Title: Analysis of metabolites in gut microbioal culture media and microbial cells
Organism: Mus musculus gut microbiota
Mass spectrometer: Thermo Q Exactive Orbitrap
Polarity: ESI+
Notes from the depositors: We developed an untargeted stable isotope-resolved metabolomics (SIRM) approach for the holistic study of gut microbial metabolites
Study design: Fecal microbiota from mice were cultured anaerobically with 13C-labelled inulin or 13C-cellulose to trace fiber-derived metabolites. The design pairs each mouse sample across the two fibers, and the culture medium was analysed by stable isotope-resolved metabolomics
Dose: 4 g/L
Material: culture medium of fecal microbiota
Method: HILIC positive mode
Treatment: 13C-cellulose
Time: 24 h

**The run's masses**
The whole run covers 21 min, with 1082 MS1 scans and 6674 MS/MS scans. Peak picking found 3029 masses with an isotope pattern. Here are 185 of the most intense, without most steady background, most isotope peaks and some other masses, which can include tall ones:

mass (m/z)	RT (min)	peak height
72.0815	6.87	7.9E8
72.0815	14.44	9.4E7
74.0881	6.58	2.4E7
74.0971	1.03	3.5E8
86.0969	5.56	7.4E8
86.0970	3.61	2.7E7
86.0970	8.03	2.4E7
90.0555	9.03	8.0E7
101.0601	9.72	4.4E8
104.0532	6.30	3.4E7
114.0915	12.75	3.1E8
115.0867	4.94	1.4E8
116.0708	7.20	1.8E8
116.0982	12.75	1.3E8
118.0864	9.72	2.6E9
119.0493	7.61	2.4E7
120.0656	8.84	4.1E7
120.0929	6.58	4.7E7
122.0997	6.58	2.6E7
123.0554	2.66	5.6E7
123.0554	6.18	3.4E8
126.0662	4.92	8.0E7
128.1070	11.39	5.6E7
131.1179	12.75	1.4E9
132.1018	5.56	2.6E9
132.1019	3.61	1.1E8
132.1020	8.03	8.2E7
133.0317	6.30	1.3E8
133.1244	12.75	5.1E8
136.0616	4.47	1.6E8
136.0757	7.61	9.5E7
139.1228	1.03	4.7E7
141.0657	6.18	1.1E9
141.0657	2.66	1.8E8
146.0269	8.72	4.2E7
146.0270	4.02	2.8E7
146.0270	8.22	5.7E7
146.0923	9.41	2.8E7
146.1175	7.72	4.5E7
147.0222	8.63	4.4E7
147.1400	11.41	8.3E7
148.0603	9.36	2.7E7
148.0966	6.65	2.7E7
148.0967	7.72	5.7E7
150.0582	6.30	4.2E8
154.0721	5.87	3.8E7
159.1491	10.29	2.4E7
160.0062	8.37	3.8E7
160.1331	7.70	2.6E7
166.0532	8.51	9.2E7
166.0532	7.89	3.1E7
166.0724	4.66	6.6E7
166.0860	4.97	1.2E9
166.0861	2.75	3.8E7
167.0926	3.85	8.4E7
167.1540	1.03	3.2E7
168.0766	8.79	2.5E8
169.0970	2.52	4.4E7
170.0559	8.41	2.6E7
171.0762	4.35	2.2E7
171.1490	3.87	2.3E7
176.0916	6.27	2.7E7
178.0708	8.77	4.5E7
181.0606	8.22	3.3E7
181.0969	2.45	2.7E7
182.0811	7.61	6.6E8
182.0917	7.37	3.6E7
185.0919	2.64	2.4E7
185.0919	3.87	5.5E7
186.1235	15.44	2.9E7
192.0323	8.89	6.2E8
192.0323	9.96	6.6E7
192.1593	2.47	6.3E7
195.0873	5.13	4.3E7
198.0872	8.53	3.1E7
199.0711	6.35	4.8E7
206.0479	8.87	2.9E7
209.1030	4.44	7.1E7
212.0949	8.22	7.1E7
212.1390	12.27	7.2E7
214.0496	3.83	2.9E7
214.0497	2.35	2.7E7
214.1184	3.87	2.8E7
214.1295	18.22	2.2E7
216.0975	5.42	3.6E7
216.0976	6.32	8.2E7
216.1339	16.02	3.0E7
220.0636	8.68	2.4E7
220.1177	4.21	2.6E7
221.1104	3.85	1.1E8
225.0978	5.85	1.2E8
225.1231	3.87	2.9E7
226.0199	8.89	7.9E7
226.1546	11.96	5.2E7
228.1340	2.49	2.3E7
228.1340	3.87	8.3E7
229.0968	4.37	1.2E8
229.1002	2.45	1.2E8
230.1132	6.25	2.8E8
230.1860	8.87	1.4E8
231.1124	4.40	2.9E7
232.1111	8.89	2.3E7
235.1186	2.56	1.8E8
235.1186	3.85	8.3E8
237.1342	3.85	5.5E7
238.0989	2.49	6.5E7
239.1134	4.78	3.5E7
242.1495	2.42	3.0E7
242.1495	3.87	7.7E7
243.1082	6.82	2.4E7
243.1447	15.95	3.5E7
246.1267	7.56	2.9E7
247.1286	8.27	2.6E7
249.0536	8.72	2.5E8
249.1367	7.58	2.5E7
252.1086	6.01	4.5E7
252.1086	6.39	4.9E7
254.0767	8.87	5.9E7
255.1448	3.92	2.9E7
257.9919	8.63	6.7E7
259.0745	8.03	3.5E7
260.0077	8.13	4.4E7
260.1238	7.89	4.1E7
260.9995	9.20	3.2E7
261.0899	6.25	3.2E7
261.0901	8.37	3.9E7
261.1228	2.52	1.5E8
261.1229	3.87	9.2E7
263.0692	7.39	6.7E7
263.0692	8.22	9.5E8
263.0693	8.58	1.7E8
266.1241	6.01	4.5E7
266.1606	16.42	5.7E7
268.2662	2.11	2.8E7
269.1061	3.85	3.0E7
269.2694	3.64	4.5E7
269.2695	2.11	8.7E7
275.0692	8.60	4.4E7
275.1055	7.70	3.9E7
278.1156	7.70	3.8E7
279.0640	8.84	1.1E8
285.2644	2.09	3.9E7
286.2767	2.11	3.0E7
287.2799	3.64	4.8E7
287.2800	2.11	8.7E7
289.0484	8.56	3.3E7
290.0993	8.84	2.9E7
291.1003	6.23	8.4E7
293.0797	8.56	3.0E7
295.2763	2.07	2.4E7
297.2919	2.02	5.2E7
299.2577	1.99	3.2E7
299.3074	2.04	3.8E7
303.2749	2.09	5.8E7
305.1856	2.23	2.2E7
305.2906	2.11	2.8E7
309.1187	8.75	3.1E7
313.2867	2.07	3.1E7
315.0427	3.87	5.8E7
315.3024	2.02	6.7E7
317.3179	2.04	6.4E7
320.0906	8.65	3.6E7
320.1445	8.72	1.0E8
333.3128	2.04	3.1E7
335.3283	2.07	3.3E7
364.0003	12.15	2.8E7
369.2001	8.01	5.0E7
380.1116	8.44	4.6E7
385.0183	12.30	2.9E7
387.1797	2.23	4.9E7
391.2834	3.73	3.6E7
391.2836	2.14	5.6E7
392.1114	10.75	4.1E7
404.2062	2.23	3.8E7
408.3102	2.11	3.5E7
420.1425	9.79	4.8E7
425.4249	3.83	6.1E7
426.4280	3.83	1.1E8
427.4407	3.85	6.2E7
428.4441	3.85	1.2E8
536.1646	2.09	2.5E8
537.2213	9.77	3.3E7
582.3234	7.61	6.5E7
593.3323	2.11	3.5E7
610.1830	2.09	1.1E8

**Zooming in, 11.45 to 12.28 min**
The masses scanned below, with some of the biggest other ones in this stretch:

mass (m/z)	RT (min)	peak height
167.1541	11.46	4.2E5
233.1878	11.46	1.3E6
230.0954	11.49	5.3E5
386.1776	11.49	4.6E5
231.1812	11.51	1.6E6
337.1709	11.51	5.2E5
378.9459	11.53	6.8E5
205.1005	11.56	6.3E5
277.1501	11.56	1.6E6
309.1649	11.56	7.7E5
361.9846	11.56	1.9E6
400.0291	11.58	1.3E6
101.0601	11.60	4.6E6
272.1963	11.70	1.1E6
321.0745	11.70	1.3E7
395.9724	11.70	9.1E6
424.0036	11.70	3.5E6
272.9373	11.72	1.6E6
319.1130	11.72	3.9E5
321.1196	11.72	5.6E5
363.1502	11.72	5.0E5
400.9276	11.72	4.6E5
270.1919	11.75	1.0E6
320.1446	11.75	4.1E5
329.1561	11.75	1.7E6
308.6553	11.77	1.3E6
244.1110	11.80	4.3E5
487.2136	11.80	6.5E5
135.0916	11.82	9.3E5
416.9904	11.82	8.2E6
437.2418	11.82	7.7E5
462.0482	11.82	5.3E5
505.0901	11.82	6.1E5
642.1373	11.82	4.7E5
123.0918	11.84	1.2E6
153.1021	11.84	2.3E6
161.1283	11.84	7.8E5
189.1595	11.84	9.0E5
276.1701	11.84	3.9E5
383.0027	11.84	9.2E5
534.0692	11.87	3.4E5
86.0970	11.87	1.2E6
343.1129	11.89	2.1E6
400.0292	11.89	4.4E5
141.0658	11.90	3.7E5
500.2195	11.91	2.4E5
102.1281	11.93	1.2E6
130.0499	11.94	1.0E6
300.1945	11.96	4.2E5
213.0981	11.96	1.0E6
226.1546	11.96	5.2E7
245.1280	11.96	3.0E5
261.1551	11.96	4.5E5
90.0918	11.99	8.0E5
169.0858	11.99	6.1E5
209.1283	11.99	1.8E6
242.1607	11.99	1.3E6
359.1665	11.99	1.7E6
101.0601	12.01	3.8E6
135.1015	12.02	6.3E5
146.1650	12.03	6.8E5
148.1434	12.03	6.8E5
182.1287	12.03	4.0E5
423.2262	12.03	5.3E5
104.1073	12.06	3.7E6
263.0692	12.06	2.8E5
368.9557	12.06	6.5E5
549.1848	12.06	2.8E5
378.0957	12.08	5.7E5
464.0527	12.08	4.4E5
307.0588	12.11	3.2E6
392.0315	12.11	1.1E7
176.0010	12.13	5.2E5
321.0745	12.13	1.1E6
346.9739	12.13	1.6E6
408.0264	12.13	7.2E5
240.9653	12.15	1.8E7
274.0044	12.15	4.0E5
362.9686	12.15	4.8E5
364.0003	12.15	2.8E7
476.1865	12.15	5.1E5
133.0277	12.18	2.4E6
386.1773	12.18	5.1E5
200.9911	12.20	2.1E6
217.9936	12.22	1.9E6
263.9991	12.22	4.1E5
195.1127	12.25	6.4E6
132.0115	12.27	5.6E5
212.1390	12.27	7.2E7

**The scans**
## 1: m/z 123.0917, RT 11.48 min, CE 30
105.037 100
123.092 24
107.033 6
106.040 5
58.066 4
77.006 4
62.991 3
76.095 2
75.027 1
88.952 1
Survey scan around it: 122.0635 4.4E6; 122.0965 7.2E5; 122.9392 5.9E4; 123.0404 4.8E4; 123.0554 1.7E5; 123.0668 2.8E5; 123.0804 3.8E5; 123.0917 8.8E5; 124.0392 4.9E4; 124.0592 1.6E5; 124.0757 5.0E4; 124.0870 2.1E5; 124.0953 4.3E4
The ion is C7H11N2+. May be an in-source fragment. Much of the strong signal is not assigned to this ion. The spectrum may be mixed.

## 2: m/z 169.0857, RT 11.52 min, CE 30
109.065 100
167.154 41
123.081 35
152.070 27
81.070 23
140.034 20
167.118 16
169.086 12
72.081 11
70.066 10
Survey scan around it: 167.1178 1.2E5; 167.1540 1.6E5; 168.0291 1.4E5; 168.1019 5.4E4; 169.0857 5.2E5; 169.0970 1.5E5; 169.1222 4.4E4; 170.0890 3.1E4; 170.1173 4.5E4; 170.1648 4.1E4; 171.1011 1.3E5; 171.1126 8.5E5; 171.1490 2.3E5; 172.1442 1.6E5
Mass differences fit CH2O2 to 123.081, C2H4O2 to 109.065. Small ions: 81.070 C6H9+. Formula: undetermined. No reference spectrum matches.

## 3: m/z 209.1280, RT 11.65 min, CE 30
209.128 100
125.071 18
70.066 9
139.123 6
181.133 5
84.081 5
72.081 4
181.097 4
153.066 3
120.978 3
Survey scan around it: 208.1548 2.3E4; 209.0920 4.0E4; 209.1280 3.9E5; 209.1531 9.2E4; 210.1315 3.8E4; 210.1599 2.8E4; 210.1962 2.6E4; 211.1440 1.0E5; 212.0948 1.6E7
The ion is C11H17N2O2+. Likely class: Carboxylic acids and derivatives.
Annotated peaks:
70.066 = C4H8N+
72.081 = C4H10N+
84.081 = C5H10N+
125.071 = C6H9N2O+ (loss of C5H8O)
139.123 = C8H15N2+ (loss of C3H2O2)
153.066 = C7H9N2O2+ (loss of C4H8)
181.097 = C9H13N2O2+ (loss of C2H4)
181.133 = C10H17N2O+ (loss of CO)
209.128 = precursor

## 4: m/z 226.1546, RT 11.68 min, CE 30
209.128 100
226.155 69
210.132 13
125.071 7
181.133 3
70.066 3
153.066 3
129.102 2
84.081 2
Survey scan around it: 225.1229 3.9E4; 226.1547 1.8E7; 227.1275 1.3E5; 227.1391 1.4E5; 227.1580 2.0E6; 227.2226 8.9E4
C11H20N3O2+; most likely C11H19N3O2 as [M+H]+. No structure assigned. Likely class: Carboxylic acids and derivatives.
Candidates for C11H19N3O2 [M+H]+, with the chance of each:
NCCCCC1NC(=O)C2CCCN2C1=O, p=40%
something else, p=60%
Annotated peaks:
125.071 = C6H9N2O+
209.128 = C11H17N2O2+ (loss of NH3)
226.155 = precursor

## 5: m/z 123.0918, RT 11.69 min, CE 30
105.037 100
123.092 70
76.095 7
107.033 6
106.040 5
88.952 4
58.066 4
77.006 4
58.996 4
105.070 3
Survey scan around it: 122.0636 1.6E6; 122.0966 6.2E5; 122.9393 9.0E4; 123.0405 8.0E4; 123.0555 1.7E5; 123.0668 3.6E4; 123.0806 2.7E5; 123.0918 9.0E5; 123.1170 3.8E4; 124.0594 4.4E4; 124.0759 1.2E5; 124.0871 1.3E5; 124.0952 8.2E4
Tentative composition C7H11N2+. May be an in-source fragment.

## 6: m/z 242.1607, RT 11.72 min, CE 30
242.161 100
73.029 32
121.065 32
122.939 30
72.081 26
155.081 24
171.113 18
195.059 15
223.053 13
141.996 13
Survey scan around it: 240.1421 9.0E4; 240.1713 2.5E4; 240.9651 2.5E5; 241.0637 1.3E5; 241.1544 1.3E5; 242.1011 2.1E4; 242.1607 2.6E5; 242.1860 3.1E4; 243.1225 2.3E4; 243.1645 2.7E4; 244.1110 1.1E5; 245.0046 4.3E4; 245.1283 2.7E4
Formula: undetermined. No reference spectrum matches.

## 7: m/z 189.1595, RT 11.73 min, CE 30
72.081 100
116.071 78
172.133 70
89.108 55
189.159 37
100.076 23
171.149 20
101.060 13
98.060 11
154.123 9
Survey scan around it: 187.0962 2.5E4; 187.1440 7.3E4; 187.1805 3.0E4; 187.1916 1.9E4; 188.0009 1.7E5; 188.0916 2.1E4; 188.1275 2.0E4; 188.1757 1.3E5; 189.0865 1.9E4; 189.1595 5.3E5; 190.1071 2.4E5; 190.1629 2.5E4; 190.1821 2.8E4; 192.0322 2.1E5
The ion is C9H21N2O2+.
Annotated peaks:
72.081 = C4H10N+
89.108 = C4H13N2+
98.060 = C5H8NO+
100.076 = C5H10NO+ (loss of C4H11NO)
101.060 = C5H9O2+ (loss of C4H12N2)
116.071 = C5H10NO2+ (loss of C4H11N)
154.123 = C9H16NO+ (loss of H2O + NH3)
171.149 = C9H19N2O+ (loss of H2O)
172.133 = C9H18NO2+ (loss of NH3)
189.159 = precursor

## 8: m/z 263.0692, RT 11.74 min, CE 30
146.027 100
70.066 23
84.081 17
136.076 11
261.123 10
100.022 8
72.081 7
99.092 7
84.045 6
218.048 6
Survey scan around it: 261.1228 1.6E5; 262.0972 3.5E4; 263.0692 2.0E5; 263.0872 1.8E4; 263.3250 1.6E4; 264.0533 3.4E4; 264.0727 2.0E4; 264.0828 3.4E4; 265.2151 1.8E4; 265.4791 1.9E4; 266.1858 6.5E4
C9H15N2O5S+; most likely C9H14N2O5S as [M+H]+. No structure assigned. Likely class: Carboxylic acids and derivatives.
Annotated peaks:
70.066 = C4H8N+
72.081 = C4H10N+
84.045 = C4H6NO+
84.081 = C5H10N+
99.092 = C5H11N2+
100.022 = C4H6NS+
136.076 = C8H10NO+
146.027 = C5H8NO2S+
218.048 = C8H12NO4S+ (loss of CH3NO)

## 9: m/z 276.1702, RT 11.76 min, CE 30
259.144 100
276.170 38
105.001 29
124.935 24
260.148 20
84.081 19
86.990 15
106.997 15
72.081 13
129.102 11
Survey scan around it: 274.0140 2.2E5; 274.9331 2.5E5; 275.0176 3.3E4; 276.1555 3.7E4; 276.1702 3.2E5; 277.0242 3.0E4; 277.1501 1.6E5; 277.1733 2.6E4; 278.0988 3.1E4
Mass differences fit NH3 to 259.144. Tentative formulas, best first: C15H22N3O2+, score 0.77. Top candidate: [M+H]+ of C15H21N3O2. If C15H22N3O2+: fragments: 259.144 C15H19N2O2+, 129.102 C6H13N2O+, 84.081 C5H10N+, 72.081 C4H10N+. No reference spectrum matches.

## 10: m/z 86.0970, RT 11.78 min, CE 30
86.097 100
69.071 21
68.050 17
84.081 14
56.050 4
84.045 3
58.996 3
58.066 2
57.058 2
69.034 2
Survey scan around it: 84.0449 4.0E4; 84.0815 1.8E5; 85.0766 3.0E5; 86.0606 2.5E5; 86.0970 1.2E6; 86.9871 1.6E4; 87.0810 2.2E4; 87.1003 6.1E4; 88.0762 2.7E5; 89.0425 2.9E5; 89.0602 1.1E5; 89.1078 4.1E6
C5H12N+; most likely C5H11N as [M+H]+. No structure assigned.

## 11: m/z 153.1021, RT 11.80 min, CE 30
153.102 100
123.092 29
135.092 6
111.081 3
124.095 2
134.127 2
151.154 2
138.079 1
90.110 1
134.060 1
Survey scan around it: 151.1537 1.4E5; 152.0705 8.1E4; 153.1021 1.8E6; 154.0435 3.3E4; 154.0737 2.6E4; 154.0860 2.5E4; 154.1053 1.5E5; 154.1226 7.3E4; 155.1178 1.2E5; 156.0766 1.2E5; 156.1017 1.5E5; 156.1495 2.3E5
The ion is C8H13N2O+.
Annotated peaks:
111.081 = C7H11O+ (loss of CH2N2)
123.092 = C7H11N2+ (loss of CH2O)
135.092 = C8H11N2+ (loss of H2O)
153.102 = precursor

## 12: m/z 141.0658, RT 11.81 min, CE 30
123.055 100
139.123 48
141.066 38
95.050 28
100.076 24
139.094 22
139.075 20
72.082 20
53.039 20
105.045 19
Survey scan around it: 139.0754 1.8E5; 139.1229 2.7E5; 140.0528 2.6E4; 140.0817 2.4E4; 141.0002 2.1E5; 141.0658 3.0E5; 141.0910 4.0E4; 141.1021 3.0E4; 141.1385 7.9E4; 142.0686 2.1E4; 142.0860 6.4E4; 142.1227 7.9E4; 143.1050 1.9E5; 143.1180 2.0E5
C6H9N2O2+; most likely C6H8N2O2 as [M+H]+. No structure assigned. The spectrum may be mixed.

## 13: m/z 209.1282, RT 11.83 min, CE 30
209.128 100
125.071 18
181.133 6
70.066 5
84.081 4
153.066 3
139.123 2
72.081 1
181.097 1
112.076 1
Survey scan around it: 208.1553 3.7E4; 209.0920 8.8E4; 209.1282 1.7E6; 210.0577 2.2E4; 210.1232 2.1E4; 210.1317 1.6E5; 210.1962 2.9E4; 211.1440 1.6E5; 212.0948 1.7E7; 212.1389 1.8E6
The ion is C11H17N2O2+. Likely class: Carboxylic acids and derivatives.
Annotated peaks:
70.066 = C4H8N+
72.081 = C4H10N+
84.081 = C5H10N+
112.076 = C6H10NO+ (loss of C5H7NO)
125.071 = C6H9N2O+ (loss of C5H8O)
139.123 = C8H15N2+ (loss of C3H2O2)
153.066 = C7H9N2O2+ (loss of C4H8)
181.097 = C9H13N2O2+ (loss of C2H4)
181.133 = C10H17N2O+ (loss of CO)
209.128 = precursor

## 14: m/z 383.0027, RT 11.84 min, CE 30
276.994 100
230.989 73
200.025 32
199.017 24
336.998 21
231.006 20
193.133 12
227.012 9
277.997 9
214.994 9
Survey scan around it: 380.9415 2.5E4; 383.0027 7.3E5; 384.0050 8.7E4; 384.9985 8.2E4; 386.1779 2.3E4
Tentative composition C11H15N2O7S3+. This ion alone may not settle the call.
Annotated peaks:
199.017 = C7H7N2O3S+
200.025 = C7H8N2O3S+•
214.994 = C7H7N2O2S2+
227.012 = C8H7N2O4S+
230.989 = C7H7N2O3S2+
276.994 = C8H9N2O5S2+
336.998 = C10H13N2O5S3+ (loss of CH2O2)

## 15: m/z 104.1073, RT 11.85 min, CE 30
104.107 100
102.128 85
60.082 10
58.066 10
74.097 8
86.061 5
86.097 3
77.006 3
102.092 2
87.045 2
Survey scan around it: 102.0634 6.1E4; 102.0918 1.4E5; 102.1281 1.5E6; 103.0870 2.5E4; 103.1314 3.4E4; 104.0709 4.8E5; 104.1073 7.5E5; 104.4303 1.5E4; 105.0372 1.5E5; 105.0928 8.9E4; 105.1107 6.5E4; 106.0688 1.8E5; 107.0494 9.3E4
Tentative composition C5H14NO+.

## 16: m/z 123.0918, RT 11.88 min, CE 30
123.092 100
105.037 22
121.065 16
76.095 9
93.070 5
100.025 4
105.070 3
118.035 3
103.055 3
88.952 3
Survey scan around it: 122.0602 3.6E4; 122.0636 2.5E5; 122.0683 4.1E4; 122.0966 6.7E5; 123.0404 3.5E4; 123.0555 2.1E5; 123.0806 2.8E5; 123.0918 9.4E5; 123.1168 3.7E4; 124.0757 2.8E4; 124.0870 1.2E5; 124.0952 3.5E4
Tentative composition C7H11N2+. May be an in-source fragment.

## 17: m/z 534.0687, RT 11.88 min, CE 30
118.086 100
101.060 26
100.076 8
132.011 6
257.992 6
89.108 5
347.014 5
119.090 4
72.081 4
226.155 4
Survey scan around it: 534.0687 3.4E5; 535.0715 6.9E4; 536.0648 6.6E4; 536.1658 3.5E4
Small ions: 118.086 C5H12NO2+, 101.060 C5H9O2+, 100.076 C5H10NO+. Formula: undetermined. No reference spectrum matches.

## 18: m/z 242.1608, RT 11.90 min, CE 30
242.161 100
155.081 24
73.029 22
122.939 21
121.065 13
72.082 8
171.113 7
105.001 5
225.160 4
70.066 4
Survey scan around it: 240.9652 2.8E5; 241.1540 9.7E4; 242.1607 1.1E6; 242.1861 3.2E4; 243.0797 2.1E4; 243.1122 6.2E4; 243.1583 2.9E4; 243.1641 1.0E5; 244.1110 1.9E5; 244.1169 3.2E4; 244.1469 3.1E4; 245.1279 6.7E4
Formula: undetermined. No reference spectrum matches.

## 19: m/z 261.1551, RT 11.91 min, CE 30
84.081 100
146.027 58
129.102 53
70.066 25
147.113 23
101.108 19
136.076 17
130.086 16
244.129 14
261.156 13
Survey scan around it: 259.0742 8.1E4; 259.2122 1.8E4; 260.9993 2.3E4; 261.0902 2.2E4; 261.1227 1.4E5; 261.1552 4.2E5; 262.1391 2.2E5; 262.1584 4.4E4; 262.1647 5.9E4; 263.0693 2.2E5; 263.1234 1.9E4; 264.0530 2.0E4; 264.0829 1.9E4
Tentatively Lys-Asn, NCCCCC(N)C(=O)NC(CC(N)=O)C(=O)O or a related isomer (C10H20N4O4, [M+H]+). Likely class: Carboxylic acids and derivatives.
Candidates for C10H20N4O4 [M+H]+, with the chance of each:
Lys-Asn, NCCCCC(N)C(=O)NC(CC(N)=O)C(=O)O, p=26%
Asparaginyl-Lysine, NCCCCC(NC(=O)C(N)CC(N)=O)C(=O)O, p=5%
something else, p=69%
Annotated peaks:
70.066 = C4H8N+
84.081 = C5H10N+
101.108 = C5H13N2+
129.102 = C6H13N2O+
130.086 = C6H12NO2+
136.076 = C8H10NO+
147.113 = C6H15N2O2+
244.129 = C10H18N3O4+ (loss of NH3)
261.156 = precursor

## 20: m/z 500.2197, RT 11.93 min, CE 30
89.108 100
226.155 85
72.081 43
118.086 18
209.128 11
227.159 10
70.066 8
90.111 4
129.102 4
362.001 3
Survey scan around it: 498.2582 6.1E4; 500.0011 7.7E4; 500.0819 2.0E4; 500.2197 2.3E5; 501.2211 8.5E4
Small ions: 118.086 C5H12NO2+, 89.108 C4H13N2+, 72.081 C4H10N+, 70.066 C4H8N+. Formula: undetermined. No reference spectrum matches.

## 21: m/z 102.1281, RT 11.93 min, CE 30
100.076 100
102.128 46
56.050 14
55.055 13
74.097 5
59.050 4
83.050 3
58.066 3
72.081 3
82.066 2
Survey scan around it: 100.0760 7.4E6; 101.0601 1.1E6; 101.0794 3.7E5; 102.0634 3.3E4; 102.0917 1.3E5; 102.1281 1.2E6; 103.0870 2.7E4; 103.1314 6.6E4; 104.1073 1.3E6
Tentative composition C6H16N+. This spectrum alone may not be enough to confirm it. Much of the strong signal is not assigned to this ion.

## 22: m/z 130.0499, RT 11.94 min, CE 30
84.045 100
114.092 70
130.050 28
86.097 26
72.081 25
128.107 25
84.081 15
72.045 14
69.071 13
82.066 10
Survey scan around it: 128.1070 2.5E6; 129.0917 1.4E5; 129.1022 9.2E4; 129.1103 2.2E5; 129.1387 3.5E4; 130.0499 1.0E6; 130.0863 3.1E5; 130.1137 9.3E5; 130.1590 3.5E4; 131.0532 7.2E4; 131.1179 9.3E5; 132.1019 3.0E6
C5H8NO3+; most likely C5H7NO3 as [M+H]+. No structure assigned. The spectrum may be mixed.

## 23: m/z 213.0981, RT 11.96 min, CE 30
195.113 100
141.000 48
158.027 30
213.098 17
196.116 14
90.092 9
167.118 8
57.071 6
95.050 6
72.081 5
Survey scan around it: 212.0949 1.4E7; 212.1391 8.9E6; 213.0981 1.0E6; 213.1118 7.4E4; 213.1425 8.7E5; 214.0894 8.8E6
The ion is C7H18NO4S+. What was isolated is the M+1 isotope of that ion. The spectrum may be mixed.

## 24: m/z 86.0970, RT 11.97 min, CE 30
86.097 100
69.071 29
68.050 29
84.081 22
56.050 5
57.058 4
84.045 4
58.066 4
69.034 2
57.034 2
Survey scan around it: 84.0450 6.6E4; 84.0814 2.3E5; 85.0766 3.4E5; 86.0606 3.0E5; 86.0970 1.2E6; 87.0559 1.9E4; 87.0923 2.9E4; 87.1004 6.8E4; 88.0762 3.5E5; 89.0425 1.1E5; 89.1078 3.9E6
C5H12N+; most likely C5H11N as [M+H]+. No structure assigned.

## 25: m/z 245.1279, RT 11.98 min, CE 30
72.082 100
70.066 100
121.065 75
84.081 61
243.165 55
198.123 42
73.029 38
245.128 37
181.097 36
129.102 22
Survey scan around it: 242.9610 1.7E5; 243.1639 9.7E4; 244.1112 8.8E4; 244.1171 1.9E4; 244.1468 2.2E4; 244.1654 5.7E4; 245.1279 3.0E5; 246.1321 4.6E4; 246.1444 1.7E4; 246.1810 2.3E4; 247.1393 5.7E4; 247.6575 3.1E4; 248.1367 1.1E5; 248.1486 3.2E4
Tentative composition C14H17N2O2+.
Annotated peaks:
70.066 = C4H8N+
72.082 = C4H10N+
73.029 = C3H5O2+
84.081 = C5H10N+
121.065 = C8H9O+
129.102 = C6H13N2O+
181.097 = C9H13N2O2+ (loss of C5H4)
245.128 = precursor

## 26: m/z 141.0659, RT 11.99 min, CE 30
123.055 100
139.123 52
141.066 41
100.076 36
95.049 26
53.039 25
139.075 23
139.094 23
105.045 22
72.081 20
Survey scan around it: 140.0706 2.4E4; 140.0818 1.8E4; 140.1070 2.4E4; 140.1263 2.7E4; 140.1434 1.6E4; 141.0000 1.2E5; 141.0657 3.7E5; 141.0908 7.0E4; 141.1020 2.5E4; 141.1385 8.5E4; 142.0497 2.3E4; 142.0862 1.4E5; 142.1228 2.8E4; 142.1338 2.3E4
C6H9N2O2+; most likely C6H8N2O2 as [M+H]+. No structure assigned.

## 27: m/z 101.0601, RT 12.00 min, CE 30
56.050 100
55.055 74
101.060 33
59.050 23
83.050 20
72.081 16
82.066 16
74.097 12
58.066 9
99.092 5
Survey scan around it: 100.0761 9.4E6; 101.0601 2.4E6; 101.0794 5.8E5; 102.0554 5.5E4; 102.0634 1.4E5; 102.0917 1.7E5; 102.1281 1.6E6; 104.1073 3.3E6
C5H9O2+; most likely C5H8O2 as [M+H]+. No structure assigned.

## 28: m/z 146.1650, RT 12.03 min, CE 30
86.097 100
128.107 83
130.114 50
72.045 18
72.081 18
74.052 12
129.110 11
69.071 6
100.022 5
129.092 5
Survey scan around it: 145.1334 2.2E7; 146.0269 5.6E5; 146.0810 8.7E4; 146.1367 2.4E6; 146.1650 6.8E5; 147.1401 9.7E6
Likely spermidine, NCCCCNCCCN (C7H19N3, [M+H]+). The spectrum may be mixed.

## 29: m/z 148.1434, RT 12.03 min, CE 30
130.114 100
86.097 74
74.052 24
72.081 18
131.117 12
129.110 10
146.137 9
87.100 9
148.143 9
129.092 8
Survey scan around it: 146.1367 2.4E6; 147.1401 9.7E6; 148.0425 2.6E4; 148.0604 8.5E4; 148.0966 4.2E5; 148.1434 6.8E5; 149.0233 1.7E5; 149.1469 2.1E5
Small ions: 86.097 C5H12N+, 72.081 C4H10N+. Formula: undetermined. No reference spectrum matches. The spectrum may be mixed.

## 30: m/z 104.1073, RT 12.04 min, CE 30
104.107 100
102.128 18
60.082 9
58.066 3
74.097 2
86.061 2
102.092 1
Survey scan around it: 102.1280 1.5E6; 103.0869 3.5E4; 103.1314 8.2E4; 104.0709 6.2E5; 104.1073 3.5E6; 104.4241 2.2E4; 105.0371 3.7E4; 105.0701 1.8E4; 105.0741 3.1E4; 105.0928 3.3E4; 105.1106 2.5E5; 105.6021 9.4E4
Tentative composition C5H14NO+.

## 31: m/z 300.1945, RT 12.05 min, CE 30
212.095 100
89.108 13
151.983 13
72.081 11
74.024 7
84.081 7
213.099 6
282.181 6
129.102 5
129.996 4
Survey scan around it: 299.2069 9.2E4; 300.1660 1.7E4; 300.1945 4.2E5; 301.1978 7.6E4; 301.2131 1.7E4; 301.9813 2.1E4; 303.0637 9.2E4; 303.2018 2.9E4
Small ions: 89.108 C4H13N2+, 84.081 C5H10N+, 74.024 C2H4NO2+, 72.081 C4H10N+. Formula: undetermined. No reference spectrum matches.

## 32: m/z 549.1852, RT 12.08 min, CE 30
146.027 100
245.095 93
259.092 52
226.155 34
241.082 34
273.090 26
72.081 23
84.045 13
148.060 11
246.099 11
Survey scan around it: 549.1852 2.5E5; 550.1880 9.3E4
Small ions: 84.045 C4H6NO+, 72.081 C4H10N+. Formula: undetermined. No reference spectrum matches.

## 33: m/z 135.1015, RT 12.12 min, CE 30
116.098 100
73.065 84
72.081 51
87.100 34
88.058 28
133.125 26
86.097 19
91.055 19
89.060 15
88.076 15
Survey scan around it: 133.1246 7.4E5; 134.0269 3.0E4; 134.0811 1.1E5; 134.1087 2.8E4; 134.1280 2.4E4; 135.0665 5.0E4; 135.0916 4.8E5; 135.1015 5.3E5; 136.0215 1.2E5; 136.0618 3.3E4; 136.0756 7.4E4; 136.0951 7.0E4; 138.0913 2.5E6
Small ions: 89.060 C4H9O2+, 88.076 C4H10NO+, 86.097 C5H12N+, 73.065 C4H9O+, 72.081 C4H10N+. Formula: undetermined. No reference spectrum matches. The spectrum may be mixed.

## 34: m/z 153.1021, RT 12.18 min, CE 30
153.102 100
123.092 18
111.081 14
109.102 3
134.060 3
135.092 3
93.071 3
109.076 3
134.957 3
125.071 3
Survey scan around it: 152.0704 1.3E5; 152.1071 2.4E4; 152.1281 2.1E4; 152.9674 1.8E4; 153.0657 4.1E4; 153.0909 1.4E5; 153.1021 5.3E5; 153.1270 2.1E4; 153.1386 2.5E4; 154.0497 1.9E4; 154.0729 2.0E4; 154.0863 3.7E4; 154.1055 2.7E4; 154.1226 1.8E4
C8H13N2O+; most likely C8H12N2O as [M+H]+. No structure assigned.
Annotated peaks:
93.071 = C7H9+ (loss of CH4N2O)
109.076 = C6H9N2+ (loss of C2H4O)
111.081 = C7H11O+ (loss of CH2N2)
123.092 = C7H11N2+ (loss of CH2O)
125.071 = C6H9N2O+ (loss of C2H4)
135.092 = C8H11N2+ (loss of H2O)
153.102 = precursor

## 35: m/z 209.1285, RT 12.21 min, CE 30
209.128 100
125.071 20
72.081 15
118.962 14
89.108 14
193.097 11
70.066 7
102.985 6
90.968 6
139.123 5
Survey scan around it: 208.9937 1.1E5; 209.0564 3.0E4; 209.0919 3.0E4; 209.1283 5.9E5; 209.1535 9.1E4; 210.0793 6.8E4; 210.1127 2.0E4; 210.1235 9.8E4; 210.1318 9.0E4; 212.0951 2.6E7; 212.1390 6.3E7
Tentative composition C11H17N2O2+.
Annotated peaks:
70.066 = C4H8N+
72.081 = C4H10N+
89.108 = C4H13N2+
125.071 = C6H9N2O+ (loss of C5H8O)
139.123 = C8H15N2+ (loss of C3H2O2)
193.097 = C10H13N2O2+ (loss of CH4)
209.128 = precursor

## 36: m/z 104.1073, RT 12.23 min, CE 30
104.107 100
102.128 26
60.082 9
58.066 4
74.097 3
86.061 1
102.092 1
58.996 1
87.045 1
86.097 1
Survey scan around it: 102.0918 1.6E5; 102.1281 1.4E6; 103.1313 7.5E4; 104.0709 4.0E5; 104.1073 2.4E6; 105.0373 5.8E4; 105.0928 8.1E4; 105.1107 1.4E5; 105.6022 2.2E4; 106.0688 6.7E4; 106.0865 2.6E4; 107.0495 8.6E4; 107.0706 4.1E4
Tentative composition C5H14NO+.

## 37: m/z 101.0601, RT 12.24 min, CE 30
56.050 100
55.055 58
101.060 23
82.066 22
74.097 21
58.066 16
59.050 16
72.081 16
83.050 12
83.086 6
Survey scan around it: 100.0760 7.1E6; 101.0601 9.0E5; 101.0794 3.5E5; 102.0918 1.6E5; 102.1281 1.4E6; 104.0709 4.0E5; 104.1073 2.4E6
C5H9O2+; most likely C5H8O2 as [M+H]+. No structure assigned.

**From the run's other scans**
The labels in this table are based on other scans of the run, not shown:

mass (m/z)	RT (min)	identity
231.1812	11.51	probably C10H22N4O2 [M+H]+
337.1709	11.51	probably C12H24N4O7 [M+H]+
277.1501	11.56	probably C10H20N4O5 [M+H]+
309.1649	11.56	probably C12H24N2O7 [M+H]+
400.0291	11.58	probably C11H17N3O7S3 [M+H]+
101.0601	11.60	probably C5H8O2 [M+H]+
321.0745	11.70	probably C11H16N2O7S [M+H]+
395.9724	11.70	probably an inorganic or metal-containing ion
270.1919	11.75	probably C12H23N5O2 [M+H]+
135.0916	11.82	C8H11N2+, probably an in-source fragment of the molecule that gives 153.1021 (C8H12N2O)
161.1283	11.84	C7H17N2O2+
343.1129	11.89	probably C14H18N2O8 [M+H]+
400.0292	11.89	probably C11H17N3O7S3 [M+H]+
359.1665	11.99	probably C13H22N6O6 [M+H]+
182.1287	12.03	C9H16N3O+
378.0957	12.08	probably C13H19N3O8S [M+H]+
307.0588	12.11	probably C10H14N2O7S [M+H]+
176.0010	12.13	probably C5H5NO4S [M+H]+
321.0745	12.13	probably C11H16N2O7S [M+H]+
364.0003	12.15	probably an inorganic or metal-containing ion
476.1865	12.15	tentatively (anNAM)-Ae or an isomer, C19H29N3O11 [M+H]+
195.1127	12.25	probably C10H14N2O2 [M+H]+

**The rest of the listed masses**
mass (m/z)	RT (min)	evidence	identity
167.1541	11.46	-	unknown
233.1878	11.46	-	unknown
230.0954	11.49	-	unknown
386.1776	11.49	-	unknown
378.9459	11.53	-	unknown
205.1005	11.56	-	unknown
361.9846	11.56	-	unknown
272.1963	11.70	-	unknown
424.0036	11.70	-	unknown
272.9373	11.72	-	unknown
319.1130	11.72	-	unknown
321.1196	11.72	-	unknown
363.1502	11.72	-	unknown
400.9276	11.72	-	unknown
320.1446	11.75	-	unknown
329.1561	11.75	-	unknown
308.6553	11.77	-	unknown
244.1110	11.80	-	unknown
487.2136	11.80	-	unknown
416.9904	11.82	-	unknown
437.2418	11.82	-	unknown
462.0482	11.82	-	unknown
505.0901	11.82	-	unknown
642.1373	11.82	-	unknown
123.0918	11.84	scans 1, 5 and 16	probably C7H11N2+ (the spectrum may be mixed)
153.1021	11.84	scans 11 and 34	probably C8H12N2O [M+H]+
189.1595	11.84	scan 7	C9H21N2O2+
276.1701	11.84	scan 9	unknown
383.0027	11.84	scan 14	tentatively C11H15N2O7S3+
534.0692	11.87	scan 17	unknown
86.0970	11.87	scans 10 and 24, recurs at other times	probably C5H11N [M+H]+ (perhaps background, or a peak's tail)
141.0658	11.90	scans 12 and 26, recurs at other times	probably C6H8N2O2 [M+H]+ (the spectrum may be mixed) (perhaps background, or a peak's tail)
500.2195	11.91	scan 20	unknown
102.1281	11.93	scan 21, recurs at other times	tentatively C6H16N+ (the spectrum may be mixed) (perhaps background, or a peak's tail)
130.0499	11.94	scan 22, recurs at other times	probably C5H7NO3 [M+H]+ (the spectrum may be mixed) (perhaps background, or a peak's tail)
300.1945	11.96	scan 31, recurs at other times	unknown (perhaps background, or a peak's tail)
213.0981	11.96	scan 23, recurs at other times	perhaps an isotope peak of C7H18NO4S+ (perhaps background, or a peak's tail)
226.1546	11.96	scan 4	probably C11H19N3O2 [M+H]+
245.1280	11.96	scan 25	tentatively C14H17N2O2+
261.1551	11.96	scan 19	tentatively Lys-Asn or an isomer, C10H20N4O4 [M+H]+
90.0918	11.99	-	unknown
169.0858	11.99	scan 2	unknown
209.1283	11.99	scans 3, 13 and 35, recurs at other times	C11H17N2O2+ (perhaps background, or a peak's tail)
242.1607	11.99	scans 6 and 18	unknown
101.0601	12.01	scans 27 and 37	probably C5H8O2 [M+H]+
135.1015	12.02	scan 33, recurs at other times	unknown (perhaps background, or a peak's tail)
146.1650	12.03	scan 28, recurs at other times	likely spermidine, C7H19N3 [M+H]+ (the spectrum may be mixed) (perhaps background, or a peak's tail)
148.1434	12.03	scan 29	unknown
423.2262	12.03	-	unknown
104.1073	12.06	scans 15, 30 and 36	tentatively C5H14NO+
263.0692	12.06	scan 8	probably C9H14N2O5S [M+H]+
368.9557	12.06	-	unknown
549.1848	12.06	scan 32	unknown
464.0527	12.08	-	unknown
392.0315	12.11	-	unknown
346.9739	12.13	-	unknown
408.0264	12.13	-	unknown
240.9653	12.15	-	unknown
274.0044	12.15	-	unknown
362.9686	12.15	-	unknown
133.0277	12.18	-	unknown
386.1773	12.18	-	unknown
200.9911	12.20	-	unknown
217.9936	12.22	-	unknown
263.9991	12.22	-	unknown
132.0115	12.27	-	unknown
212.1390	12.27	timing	probably [M+NH4]+ of the molecule that gives 195.1127 (C10H14N2O2)

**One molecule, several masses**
- At 11.84 min, 2 masses probably come from one molecule, C8H12N2O: 153.1021 [M+H]+ and 135.0916 fragment.
- At 12.25 min, 2 masses probably come from one molecule, C10H14N2O2: 195.1127 [M+H]+ and 212.1390 [M+NH4]+.